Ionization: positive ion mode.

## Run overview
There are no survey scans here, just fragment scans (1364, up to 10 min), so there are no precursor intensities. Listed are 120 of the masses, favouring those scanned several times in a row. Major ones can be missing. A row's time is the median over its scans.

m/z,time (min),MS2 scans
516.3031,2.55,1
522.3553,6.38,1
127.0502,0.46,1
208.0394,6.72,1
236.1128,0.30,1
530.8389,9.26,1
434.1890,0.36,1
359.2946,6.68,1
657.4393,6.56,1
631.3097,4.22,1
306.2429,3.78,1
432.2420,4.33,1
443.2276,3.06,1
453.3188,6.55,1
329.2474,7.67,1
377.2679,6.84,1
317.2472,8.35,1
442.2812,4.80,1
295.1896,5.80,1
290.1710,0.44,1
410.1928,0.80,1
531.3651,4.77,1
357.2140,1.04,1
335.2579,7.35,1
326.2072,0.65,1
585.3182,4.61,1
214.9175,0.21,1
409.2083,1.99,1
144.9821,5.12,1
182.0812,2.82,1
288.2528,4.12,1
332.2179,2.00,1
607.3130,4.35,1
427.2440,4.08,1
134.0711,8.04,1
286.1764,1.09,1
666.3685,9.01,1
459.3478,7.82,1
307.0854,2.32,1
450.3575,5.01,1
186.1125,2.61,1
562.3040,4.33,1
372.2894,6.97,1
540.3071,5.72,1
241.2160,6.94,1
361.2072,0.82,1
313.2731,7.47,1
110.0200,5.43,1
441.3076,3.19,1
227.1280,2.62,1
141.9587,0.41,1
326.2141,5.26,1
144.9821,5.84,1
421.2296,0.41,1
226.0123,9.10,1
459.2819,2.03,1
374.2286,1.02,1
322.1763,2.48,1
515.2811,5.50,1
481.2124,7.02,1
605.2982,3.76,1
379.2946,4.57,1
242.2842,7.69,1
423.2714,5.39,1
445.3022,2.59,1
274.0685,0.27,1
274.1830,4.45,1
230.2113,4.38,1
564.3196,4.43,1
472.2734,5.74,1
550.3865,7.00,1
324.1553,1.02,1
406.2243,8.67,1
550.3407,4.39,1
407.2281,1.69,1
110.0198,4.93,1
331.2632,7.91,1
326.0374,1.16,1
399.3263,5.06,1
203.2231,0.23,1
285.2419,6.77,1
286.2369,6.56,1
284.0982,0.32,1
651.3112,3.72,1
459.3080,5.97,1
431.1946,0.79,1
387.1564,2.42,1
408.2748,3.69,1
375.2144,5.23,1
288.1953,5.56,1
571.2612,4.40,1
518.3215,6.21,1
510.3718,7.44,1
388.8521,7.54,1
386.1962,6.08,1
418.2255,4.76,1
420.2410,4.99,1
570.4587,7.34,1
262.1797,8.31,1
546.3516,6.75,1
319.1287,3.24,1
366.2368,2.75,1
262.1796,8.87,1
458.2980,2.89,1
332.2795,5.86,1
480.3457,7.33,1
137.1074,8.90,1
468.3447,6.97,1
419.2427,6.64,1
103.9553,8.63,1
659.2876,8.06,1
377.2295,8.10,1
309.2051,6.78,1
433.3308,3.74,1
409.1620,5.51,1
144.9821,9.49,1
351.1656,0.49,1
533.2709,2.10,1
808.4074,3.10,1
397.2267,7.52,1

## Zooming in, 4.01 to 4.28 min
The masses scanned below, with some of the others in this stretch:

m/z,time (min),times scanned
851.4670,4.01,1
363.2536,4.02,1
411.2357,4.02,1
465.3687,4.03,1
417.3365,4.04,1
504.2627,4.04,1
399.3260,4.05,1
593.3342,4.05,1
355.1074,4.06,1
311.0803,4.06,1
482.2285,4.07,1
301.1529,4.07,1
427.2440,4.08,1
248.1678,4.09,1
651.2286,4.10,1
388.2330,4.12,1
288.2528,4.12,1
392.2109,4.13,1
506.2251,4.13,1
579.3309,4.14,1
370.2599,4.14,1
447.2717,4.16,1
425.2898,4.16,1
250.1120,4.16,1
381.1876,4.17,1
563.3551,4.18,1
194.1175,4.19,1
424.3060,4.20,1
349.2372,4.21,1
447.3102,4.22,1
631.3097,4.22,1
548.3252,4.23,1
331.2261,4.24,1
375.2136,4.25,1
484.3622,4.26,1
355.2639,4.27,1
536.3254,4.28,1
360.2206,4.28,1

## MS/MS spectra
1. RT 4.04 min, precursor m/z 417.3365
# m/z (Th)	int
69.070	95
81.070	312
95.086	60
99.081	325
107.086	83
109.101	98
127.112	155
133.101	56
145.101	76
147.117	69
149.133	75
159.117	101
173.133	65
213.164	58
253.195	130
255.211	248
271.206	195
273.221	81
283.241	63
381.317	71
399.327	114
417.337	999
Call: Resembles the [M+H]+ spectrum of 24-oxocholesterol (LMST01010133) (CC(C)C(=O)CCC(C)C1CCC2C3CC=C4CC(O)CCC4(C)C3CCC12C, m/z 401.3414); the precursor differs by +O. So [M+H]+ of C27H44O3. The scaffold is a hypothesis.
Annotated peaks: 69.070: C5H9+ | 81.070: C6H9+ | 95.086: C7H11+ | 107.086: C8H11+ | 109.101: C8H13+ | 127.112: C8H15O+ | 133.101: C10H13+ | 145.101: C11H13+ | 147.117: C11H15+ | 149.133: C11H17+ | 159.117: C12H15+ | 173.133: C13H17+ | 213.164: C16H21+ | 255.211: C19H27+ | 271.206: C19H27O+ | 273.221: C19H29O+ | 283.241: C21H31+ | 381.317: C27H41O+ | 399.327: C27H43O2+ | 417.337: C27H45O3+ precursor

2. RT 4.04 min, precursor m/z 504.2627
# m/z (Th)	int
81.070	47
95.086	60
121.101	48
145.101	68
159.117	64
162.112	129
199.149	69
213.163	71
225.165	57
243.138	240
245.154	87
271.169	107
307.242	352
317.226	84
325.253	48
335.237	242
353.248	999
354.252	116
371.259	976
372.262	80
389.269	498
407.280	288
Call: Ion C24H42NO8S+, likely [M+NH4]+ of C24H38O8S; structure open.

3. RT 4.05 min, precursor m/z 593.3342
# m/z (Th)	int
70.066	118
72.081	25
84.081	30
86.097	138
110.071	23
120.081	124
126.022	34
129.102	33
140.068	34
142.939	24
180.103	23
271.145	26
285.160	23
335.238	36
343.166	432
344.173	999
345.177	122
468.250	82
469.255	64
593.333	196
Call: Ion C33H45N4O6+, likely [M+H]+ of C33H44N4O6; structure open. Likely class: Tetrapyrroles and derivatives.
Annotated peaks: 70.066: C4H8N+ | 86.097: C5H12N+ | 120.081: C8H10N+ | 343.166: C19H23N2O4+ | 344.173: C19H24N2O4+• | 468.250: C26H34N3O5+ | 593.333: C33H45N4O6+ precursor
Structure candidates for C33H44N4O6 [M+H]+, most likely first: CCC1=C(C)C(Cc2[nH]c(C=C3N=C(CC4NC(=O)C(C)C4CC)C(C)=C3CCC(=O)O)c(CCC(=O)O)c2C)NC1=O (in silico), p=0.16 | something else, p=0.84

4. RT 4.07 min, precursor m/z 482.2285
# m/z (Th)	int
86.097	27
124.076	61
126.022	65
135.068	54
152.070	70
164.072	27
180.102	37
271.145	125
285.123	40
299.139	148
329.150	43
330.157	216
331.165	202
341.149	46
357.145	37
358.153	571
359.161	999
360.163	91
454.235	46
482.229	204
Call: Ion C26H32N3O6+, likely [M+H]+ of C26H31N3O6; structure open. Likely class: Tetrapyrroles and derivatives.
Annotated peaks: 124.076: C7H10NO+ | 152.070: C8H10NO2+ | 271.145: C16H19N2O2+ | 285.123: C16H17N2O3+ | 299.139: C17H19N2O3+ | 329.150: C18H21N2O4+ | 330.157: C18H22N2O4+• | 331.165: C18H23N2O4+ | 341.149: C19H21N2O4+ | 358.153: C19H22N2O5+• | 359.161: C19H23N2O5+ | 454.235: C25H32N3O5+ | 482.229: C26H32N3O6+ precursor

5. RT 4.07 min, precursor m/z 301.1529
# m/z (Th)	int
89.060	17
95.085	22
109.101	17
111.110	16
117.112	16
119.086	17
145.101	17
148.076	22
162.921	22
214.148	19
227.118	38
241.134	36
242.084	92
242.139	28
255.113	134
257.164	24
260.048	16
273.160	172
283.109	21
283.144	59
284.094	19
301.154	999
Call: Losses from the precursor: CO2 to 257.164. Fragments with one fitting formula: 145.101 C11H13+, 119.086 C9H11+, 109.101 C8H13+, 95.085 C7H11+, 89.060 C4H9O2+.

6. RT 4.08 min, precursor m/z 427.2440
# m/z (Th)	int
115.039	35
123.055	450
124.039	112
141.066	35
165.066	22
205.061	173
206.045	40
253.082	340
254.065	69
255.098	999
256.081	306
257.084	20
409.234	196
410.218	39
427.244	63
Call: Best ion formula, uncertain: C24H36NaO5+. This ion alone may not settle the call.

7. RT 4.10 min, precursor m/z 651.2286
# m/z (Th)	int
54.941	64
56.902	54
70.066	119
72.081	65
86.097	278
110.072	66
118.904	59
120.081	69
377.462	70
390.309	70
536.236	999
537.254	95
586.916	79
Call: Fragments with one fitting formula: 120.081 C8H10N+, 86.097 C5H12N+, 72.081 C4H10N+, 70.066 C4H8N+. Commonly read as 86.097 (leucine or isoleucine immonium), though other structures fit.

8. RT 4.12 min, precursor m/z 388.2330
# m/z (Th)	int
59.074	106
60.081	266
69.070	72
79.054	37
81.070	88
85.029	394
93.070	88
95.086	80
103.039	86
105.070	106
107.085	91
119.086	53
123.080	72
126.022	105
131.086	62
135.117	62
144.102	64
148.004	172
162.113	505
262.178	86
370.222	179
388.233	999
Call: Tentatively the lipid CAR 12:2;O3 (C19H33NO7, [M+H]+).
Annotated peaks: 60.081: C3H10N+ | 69.070: C5H9+ | 79.054: C6H7+ | 81.070: C6H9+ | 85.029: C4H5O2+ | 93.070: C7H9+ | 95.086: C7H11+ | 103.039: C4H7O3+ | 105.070: C8H9+ | 107.085: C8H11+ | 119.086: C9H11+ | 123.080: C8H11O+ | 131.086: C10H11+ | 135.117: C10H15+ | 144.102: C7H14NO2+ | 162.113: C7H16NO3+ | 370.222: C19H32NO6+ | 388.233: C19H34NO7+ precursor

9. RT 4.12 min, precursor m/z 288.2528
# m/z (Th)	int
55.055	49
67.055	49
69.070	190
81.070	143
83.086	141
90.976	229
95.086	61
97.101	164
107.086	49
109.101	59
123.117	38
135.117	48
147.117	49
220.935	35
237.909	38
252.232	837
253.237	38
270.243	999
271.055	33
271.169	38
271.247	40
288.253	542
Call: Tentatively the lipid SPB 16:1;O3 (C16H33NO3, [M+H]+).
Annotated peaks: 55.055: C4H7+ | 67.055: C5H7+ | 69.070: C5H9+ | 81.070: C6H9+ | 83.086: C6H11+ | 95.086: C7H11+ | 97.101: C7H13+ | 107.086: C8H11+ | 109.101: C8H13+ | 135.117: C10H15+ | 147.117: C11H15+ | 252.232: C16H30NO+ | 270.243: C16H32NO2+ | 288.253: C16H34NO3+ precursor

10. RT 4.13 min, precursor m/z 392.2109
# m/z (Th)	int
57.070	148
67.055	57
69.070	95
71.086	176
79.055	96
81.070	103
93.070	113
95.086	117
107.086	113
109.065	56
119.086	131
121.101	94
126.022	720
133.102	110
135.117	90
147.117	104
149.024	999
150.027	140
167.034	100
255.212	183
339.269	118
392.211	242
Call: Tentatively the lipid FA 16:2;O2 amide of taurine (C18H33NO6S, [M+H]+).
Annotated peaks: 57.070: C4H9+ | 67.055: C5H7+ | 69.070: C5H9+ | 71.086: C5H11+ | 79.055: C6H7+ | 81.070: C6H9+ | 93.070: C7H9+ | 95.086: C7H11+ | 107.086: C8H11+ | 109.065: C7H9O+ | 119.086: C9H11+ | 121.101: C9H13+ | 126.022: C2H8NO3S+ | 133.102: C10H13+ | 135.117: C10H15+ | 147.117: C11H15+ | 149.024: C8H5O3+ | 167.034: C8H7O4+ | 392.211: C18H34NO6S+ precursor

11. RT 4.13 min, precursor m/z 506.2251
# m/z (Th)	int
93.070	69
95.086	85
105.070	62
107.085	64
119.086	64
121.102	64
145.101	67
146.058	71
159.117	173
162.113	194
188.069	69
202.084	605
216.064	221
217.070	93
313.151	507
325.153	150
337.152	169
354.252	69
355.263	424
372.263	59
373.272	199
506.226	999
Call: Ion C26H33N3NaO6+, likely [M+Na]+ of C26H33N3O6; structure open.
Annotated peaks: 93.070: C7H9+ | 95.086: C7H11+ | 105.070: C8H9+ | 107.085: C8H11+ | 119.086: C9H11+ | 121.102: C9H13+ | 145.101: C11H13+ | 146.058: C7H9NNaO+ | 159.117: C12H15+ | 162.113: C7H16NO3+ | 188.069: C9H11NNaO2+ | 202.084: C10H13NNaO2+ | 216.064: C10H11NNaO3+ | 313.151: C16H22N2NaO3+ | 325.153: C17H22N2NaO3+ | 337.152: C18H22N2NaO3+ | 506.226: C26H33N3NaO6+ precursor

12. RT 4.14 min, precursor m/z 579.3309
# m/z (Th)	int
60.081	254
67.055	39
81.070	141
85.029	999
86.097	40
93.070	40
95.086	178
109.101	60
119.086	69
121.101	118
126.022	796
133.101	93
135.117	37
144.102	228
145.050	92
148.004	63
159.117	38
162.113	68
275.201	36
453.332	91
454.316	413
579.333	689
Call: Fragments with one fitting formula: 162.113 C7H16NO3+, 144.102 C7H14NO2+, 133.101 C10H13+, 121.101 C9H13+, 119.086 C9H11+, 109.101 C8H13+, 95.086 C7H11+, 85.029 C4H5O2+, 81.070 C6H9+, 60.081 C3H10N+. Commonly read as 85.029 (the acylcarnitine marker), though other structures fit.

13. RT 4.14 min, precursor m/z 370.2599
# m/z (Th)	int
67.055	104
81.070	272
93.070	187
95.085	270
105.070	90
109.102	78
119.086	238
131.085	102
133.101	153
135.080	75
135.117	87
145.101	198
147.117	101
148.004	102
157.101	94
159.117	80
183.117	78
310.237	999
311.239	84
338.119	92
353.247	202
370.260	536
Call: Best ion formula, uncertain: C20H36NO5+. A better scan would help confirm this.
Annotated peaks: 67.055: C5H7+ | 81.070: C6H9+ | 93.070: C7H9+ | 95.085: C7H11+ | 105.070: C8H9+ | 109.102: C8H13+ | 119.086: C9H11+ | 131.085: C10H11+ | 133.101: C10H13+ | 135.080: C9H11O+ | 135.117: C10H15+ | 145.101: C11H13+ | 147.117: C11H15+ | 157.101: C12H13+ | 159.117: C12H15+ | 183.117: C14H15+ | 310.237: C18H32NO3+ | 370.260: C20H36NO5+ precursor

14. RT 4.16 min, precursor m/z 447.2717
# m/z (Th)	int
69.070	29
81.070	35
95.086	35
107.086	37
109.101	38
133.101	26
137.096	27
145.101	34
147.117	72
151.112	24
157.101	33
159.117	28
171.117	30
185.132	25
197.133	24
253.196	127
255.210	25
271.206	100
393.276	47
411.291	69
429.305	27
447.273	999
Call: Ion C24H40NaO6+, likely [M+Na]+ of C24H40O6; structure open.
Annotated peaks: 69.070: C5H9+ | 81.070: C6H9+ | 95.086: C7H11+ | 107.086: C8H11+ | 109.101: C8H13+ | 133.101: C10H13+ | 137.096: C9H13O+ | 145.101: C11H13+ | 147.117: C11H15+ | 151.112: C10H15O+ | 157.101: C12H13+ | 159.117: C12H15+ | 171.117: C13H15+ | 185.132: C14H17+ | 197.133: C15H17+ | 255.210: C19H27+ | 271.206: C19H27O+ | 447.273: C24H40NaO6+ precursor

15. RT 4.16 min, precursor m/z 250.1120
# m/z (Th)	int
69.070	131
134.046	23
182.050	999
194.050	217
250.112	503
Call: [M+H]+ of C11H15N5S; best candidate, uncertain: N-(3-methylbut-2-enyl)-2-methylsulfanyl-7H-purin-6-amine, CSc1nc(NCC=C(C)C)c2[nH]cnc2n1.
Annotated peaks: 69.070: C5H9+ | 182.050: C6H8N5S+ | 194.050: C7H8N5S+ | 250.112: C11H16N5S+ precursor
Structure candidates for C11H15N5S [M+H]+, most likely first: N-(3-methylbut-2-enyl)-2-methylsulfanyl-7H-purin-6-amine, CSc1nc(NCC=C(C)C)c2[nH]cnc2n1, p=0.62 | something else, p=0.38

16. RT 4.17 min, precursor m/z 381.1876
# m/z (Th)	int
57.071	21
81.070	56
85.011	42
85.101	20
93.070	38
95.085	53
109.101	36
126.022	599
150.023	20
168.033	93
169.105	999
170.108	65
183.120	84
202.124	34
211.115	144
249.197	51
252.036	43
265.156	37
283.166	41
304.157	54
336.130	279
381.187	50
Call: Losses from the precursor: C2H7N to 336.130. Fragments with one fitting formula: 95.085 C7H11+, 81.070 C6H9+. Formula candidates: C16H33N2O4S2+, score 0.22.

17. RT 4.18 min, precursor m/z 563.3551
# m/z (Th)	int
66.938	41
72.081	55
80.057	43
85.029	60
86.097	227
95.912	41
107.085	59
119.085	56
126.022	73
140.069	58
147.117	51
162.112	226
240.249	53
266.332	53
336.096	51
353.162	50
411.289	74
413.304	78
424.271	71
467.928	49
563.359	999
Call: Fragments with one fitting formula: 147.117 C11H15+, 119.085 C9H11+, 107.085 C8H11+, 86.097 C5H12N+, 85.029 C4H5O2+, 72.081 C4H10N+. Commonly read as 86.097 (leucine or isoleucine immonium), though other structures fit.

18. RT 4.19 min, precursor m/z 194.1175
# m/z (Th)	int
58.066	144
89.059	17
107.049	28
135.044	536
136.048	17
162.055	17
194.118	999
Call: [M]+ of C11H16NO2; best candidate, uncertain: (4-carboxyphenyl)methyl-trimethylazanium, C[N+](C)(C)Cc1ccc(C(=O)O)cc1.
Annotated peaks: 58.066: C3H8N+ | 107.049: C7H7O+ | 135.044: C8H7O2+ | 194.118: C11H16NO2+ precursor
Structure candidates for C11H16NO2 [M]+, most likely first: (4-carboxyphenyl)methyl-trimethylazanium, C[N+](C)(C)Cc1ccc(C(=O)O)cc1, p=0.58 | (3-carboxyphenyl)methyl-trimethylazanium, C[N+](C)(C)Cc1cccc(C(=O)O)c1, p=0.06 | something else, p=0.36

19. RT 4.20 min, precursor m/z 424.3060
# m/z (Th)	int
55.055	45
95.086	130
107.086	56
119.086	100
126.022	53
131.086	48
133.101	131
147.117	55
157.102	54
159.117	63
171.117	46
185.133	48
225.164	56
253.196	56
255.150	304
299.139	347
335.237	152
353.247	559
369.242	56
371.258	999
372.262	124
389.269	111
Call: Ion C24H42NO5+, likely [M+NH4]+ of C24H38O5; structure open. Likely class: Steroids and steroid derivatives.
Annotated peaks: 55.055: C4H7+ | 95.086: C7H11+ | 107.086: C8H11+ | 119.086: C9H11+ | 131.086: C10H11+ | 133.101: C10H13+ | 147.117: C11H15+ | 157.102: C12H13+ | 159.117: C12H15+ | 171.117: C13H15+ | 185.133: C14H17+ | 225.164: C17H21+ | 335.237: C24H31O+ | 353.247: C24H33O2+ | 371.258: C24H35O3+ | 389.269: C24H37O4+
Structure candidates for C24H38O5 [M+NH4]+, most likely first: 3-alpha-7-beta-12-keto, CC(CCC(=O)O)C1CCC2C3C(O)CC4CC(O)CCC4(C)C3CC(=O)C12C, p=0.26 | 7-Ketodeoxycholic acid, CC(CCC(=O)O)C1CCC2C3C(=O)CC4CC(O)CCC4(C)C3CC(O)C12C, p=0.11 | 3-Dehydrocholic acid, CC(CCC(=O)O)C1CCC2C3C(O)CC4CC(=O)CCC4(C)C3CC(O)C12C, p=0.06 | CC(CCC(=O)O)C1CCC2C3C(=O)CC4CCCC(O)C4(C)C3CC(O)C12C, p=0.05 | CC(CCC(=O)O)C1CCC2C3C(O)CC4CC(O)CCC4(C)C3C(=O)CC12C, p=0.03 | something else, p=0.49

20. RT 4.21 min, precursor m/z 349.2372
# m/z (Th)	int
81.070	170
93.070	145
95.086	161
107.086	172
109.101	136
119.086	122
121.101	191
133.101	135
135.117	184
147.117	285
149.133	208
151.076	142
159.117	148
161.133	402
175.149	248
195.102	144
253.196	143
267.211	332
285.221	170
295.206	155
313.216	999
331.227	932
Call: Level 3: related to the [M+H-H2O]+ ion of aphidicolin, CC1(CO)C(O)CCC2(C)C1CCC1CC3CC12CCC3(O)CO, with +CO (+27.9949 Da). That gives C21H33O4+. Treat the relationship as a lead only.
Annotated peaks: 81.070: C6H9+ | 93.070: C7H9+ | 95.086: C7H11+ | 107.086: C8H11+ | 109.101: C8H13+ | 119.086: C9H11+ | 121.101: C9H13+ | 133.101: C10H13+ | 135.117: C10H15+ | 147.117: C11H15+ | 149.133: C11H17+ | 159.117: C12H15+ | 161.133: C12H17+ | 175.149: C13H19+ | 267.211: C20H27+ | 285.221: C20H29O+ | 295.206: C21H27O+ | 313.216: C21H29O2+ | 331.227: C21H31O3+

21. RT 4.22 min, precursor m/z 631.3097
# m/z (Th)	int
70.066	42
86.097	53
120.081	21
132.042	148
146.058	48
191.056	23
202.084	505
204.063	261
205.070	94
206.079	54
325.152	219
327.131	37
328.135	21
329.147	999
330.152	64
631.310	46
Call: Best ion formula, uncertain: C33H44N4NaO7+.
Annotated peaks: 70.066: C4H8N+ | 86.097: C5H12N+ | 132.042: C6H7NNaO+ | 146.058: C7H9NNaO+ | 202.084: C10H13NNaO2+ | 204.063: C9H11NNaO3+ | 206.079: C9H13NNaO3+ | 325.152: C17H22N2NaO3+ | 631.310: C33H44N4NaO7+ precursor
Structure candidates for C33H44N4O7 [M+Na]+, most likely first: CCC1=C(C)C(Cc2[nH]c(Cc3[nH]c(CC4NC(=O)C(C)=C4CCO)c(C)c3CCC(=O)O)c(CCC(=O)O)c2C)NC1=O, p=0.25 | something else, p=0.75

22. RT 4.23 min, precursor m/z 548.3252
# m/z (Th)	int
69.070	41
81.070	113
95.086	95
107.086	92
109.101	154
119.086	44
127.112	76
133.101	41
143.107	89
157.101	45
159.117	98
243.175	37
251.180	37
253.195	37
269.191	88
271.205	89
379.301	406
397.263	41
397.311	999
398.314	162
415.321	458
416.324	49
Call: Best ion formula, uncertain: C27H50NO8S+.

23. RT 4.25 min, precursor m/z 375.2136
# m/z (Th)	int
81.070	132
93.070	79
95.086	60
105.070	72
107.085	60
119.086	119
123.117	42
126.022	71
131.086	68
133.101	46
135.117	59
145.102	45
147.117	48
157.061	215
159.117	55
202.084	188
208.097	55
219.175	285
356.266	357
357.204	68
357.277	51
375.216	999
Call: Best ion formula, uncertain: C20H32NaO5+.
Annotated peaks: 81.070: C6H9+ | 93.070: C7H9+ | 95.086: C7H11+ | 105.070: C8H9+ | 107.085: C8H11+ | 119.086: C9H11+ | 123.117: C9H15+ | 131.086: C10H11+ | 133.101: C10H13+ | 135.117: C10H15+ | 145.102: C11H13+ | 147.117: C11H15+ | 159.117: C12H15+ | 219.175: C15H23O+ | 357.204: C20H30NaO4+ | 375.216: C20H32NaO5+ precursor
Structure candidates for C20H32O5 [M+Na]+, most likely first: PGI2, CCCCCC(O)C=CC1C(O)CC2OC(=CCCCC(=O)O)CC21, p=0.26 | Thromboxane A2, CCCCCC(O)C=CC1OC2CC(O2)C1CC=CCCCC(=O)O, p=0.06 | levuglandin E2, CCCCCC(O)C=CC(C=O)C(CC=CCCCC(=O)O)C(C)=O, p=0.04 | something else, p=0.64

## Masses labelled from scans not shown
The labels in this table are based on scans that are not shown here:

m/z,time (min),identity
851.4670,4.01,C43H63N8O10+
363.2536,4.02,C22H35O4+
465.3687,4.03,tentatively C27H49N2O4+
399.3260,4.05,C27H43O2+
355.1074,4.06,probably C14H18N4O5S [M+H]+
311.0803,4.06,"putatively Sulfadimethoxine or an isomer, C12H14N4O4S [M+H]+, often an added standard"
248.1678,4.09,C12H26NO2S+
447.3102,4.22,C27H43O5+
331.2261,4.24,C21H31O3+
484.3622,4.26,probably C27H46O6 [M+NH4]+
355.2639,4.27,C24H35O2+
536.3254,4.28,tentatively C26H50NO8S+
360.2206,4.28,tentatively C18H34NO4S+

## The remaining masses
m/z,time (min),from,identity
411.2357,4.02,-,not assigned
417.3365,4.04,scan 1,probably C27H44O3 [M+H]+
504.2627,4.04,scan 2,probably C24H38O8S [M+NH4]+
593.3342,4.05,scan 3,probably C33H44N4O6 [M+H]+
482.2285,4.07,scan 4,probably C26H31N3O6 [M+H]+
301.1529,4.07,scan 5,not assigned
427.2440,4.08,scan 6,tentatively C24H36NaO5+
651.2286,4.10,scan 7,not assigned
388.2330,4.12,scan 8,"tentatively CAR 12:2;O3, C19H33NO7 [M+H]+"
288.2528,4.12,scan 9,"tentatively SPB 16:1;O3, C16H33NO3 [M+H]+"
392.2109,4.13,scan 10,"tentatively FA 16:2;O2 amide of taurine, C18H33NO6S [M+H]+"
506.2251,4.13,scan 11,probably C26H33N3O6 [M+Na]+
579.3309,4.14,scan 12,not assigned
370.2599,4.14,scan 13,tentatively C20H36NO5+
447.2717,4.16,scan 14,probably C24H40O6 [M+Na]+
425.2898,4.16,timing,probably [M+H]+ of the molecule that gives 447.2717 (C24H40O6)
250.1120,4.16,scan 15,"tentatively N-(3-methylbut-2-enyl)-2-methylsulfanyl-7H-purin-6-amine, C11H15N5S [M+H]+"
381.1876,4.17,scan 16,not assigned
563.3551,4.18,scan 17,not assigned
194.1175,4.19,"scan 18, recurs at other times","tentatively (4-carboxyphenyl)methyl-trimethylazanium, C11H16NO2 [M]+, usually a lab contaminant (perhaps background, or a peak's tail)"
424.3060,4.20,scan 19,probably C24H38O5 [M+NH4]+
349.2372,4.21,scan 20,C21H33O4+
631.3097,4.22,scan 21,tentatively C33H44N4NaO7+
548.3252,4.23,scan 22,tentatively C27H50NO8S+
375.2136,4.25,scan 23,tentatively C20H32NaO5+

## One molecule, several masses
- At 4.16 min, 2 masses probably come from one molecule, C24H40O6: 447.2717 [M+Na]+ and 425.2898 [M+H]+.